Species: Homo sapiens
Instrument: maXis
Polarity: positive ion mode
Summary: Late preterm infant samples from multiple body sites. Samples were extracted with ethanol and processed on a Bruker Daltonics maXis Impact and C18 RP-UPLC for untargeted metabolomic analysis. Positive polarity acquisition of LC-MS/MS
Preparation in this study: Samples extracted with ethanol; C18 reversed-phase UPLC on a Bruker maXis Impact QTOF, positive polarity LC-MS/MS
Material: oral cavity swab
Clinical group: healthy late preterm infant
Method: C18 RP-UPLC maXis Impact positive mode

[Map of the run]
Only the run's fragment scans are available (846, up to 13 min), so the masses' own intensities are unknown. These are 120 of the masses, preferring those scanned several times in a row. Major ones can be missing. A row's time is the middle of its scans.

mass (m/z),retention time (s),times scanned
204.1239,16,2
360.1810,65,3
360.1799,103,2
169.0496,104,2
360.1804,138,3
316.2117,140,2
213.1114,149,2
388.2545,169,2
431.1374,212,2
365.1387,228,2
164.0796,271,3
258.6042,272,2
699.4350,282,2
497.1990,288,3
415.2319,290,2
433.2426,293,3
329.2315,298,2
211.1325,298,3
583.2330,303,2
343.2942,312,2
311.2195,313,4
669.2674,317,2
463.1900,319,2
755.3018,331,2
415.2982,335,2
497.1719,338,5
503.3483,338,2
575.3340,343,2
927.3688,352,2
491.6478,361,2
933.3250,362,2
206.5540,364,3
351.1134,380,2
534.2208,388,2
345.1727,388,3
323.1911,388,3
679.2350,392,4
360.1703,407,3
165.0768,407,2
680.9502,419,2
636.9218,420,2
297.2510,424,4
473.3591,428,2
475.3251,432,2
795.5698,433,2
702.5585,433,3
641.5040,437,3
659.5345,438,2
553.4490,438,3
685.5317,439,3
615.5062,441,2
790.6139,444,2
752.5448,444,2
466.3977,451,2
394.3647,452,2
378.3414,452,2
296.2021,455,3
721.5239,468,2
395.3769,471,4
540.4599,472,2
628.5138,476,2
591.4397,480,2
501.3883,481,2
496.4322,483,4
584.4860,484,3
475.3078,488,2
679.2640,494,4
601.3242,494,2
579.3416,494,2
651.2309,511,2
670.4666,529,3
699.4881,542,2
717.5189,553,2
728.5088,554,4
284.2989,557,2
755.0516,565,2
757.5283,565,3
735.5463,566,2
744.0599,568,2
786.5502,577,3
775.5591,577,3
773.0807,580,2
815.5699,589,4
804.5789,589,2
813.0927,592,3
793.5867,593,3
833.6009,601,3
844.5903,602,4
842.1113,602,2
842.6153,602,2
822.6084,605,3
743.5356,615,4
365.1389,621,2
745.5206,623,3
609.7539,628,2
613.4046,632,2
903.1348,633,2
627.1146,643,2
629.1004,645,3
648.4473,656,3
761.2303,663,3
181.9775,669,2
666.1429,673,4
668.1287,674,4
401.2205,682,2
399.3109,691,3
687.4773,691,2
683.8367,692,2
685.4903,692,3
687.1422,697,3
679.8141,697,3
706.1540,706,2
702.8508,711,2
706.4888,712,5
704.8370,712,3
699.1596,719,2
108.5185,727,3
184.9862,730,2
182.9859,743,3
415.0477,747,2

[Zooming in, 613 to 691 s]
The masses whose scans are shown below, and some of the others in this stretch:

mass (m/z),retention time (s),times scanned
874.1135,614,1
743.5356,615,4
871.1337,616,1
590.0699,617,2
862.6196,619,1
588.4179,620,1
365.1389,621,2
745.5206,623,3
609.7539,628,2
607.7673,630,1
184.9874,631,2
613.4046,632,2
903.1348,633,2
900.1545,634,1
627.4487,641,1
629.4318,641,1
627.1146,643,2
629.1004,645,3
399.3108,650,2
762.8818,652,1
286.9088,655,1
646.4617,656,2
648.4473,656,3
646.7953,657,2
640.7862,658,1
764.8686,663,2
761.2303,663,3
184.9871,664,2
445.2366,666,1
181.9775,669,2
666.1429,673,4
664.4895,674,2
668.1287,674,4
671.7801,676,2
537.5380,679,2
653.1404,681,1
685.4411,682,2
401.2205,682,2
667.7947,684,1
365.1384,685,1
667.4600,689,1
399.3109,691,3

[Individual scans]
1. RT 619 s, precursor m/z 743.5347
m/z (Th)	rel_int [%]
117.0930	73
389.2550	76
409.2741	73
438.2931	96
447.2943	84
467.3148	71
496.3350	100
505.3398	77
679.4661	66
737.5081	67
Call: Not annotated.

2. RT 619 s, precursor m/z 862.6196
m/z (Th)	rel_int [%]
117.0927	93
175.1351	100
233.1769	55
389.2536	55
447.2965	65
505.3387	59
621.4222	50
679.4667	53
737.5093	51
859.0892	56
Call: Unassigned.

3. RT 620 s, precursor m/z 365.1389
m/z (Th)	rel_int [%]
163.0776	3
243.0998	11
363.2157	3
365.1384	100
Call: Tentative composition C20H22NaO5+. A better scan would help confirm this.

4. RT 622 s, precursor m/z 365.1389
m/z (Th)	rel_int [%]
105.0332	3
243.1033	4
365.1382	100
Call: Tentative composition C20H22NaO5+. A better scan would help confirm this.

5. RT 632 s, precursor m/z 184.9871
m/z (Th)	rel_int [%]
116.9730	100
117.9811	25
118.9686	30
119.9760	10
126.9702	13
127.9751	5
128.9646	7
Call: Likely inorganic or metal-containing ion.

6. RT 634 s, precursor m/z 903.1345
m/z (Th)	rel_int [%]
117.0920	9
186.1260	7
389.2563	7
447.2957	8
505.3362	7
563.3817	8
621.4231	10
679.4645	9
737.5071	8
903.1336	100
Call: Unknown.

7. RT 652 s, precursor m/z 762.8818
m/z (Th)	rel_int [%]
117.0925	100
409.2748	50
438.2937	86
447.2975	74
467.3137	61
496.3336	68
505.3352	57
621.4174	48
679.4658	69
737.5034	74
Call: No annotation.

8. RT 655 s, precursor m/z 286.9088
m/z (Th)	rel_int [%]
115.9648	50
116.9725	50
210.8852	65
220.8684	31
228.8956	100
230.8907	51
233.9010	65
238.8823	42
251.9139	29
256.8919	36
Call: Likely inorganic or metal-containing ion.

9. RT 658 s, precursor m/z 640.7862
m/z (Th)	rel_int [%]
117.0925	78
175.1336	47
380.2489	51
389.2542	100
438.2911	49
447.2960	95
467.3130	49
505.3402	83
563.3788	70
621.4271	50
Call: Not annotated.

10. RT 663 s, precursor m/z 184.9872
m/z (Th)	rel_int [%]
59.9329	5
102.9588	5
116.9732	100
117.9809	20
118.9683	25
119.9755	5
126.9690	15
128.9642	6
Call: Likely inorganic or metal-containing ion.

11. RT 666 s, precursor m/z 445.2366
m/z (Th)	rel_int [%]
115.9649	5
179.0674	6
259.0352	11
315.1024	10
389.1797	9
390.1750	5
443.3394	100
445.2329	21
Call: Tentative composition C20H39NaO7P+. A better scan would help confirm this. Much of the strong signal is not assigned to this ion.

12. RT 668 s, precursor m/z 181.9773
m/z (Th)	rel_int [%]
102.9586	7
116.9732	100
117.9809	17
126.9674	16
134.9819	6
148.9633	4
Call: Likely inorganic or metal-containing ion.

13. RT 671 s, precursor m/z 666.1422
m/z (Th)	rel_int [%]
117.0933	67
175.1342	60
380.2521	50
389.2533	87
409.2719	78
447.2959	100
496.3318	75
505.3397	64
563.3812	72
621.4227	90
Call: Fragments with one fitting formula: 117.0933 C6H13O2+.

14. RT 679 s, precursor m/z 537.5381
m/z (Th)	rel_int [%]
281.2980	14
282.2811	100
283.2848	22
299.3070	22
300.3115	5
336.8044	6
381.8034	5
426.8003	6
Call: Assigned product ions: 299.3070 C18H39N2O+, 282.2811 C18H36NO+, 281.2980 C18H37N2+. [M+H]+ of C34H68N2O2; a weak lead is N-[2-(hexadecanoylamino)ethyl]hexadecanamide, CCCCCCCCCCCCCCCC(=O)NCCNC(=O)CCCCCCCCCCCCCCC or something close to it.

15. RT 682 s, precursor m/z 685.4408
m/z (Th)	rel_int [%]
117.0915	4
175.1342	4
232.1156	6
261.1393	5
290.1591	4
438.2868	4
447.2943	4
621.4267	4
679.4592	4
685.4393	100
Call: Precursor loses CH2O2 + H2O to 621.4267. Tentative composition C42H63NaO4P+. This ion alone may not settle the call.

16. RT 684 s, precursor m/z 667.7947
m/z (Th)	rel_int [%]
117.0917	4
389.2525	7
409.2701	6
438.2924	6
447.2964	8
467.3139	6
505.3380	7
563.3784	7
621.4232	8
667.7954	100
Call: Unassigned.

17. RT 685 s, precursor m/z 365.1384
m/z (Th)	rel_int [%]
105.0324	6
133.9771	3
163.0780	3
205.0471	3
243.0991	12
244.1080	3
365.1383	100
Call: Tentative composition C20H22NaO5+. A better scan would help confirm this.

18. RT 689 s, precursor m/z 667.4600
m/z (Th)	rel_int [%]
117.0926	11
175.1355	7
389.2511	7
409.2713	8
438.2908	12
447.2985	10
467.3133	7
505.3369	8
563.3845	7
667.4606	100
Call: Not annotated.

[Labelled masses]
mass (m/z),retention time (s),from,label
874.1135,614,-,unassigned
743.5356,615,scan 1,unassigned
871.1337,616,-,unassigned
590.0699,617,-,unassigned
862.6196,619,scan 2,unassigned
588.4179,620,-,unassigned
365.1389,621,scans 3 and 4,tentatively C20H22NaO5+
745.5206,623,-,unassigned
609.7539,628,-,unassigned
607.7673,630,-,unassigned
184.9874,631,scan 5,probably an inorganic or metal-containing ion
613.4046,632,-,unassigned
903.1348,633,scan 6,unassigned
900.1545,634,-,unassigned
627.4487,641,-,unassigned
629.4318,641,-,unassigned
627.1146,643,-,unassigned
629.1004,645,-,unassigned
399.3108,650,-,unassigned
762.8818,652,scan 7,unassigned
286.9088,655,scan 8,probably an inorganic or metal-containing ion
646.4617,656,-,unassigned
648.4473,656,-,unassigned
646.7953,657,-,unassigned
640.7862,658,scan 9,unassigned
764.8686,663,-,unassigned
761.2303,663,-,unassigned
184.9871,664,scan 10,probably an inorganic or metal-containing ion
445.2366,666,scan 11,tentatively C20H39NaO7P+ (the spectrum may be mixed)
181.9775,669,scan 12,probably an inorganic or metal-containing ion
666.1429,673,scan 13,unassigned
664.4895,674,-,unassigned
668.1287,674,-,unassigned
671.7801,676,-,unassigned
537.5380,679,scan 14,"tentatively N-[2-(hexadecanoylamino)ethyl]hexadecanamide or an isomer, C34H68N2O2 [M+H]+, usually a lab contaminant"
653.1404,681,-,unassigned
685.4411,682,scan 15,tentatively C42H63NaO4P+
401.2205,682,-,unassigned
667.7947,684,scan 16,unassigned
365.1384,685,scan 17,tentatively C20H22NaO5+
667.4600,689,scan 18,unassigned
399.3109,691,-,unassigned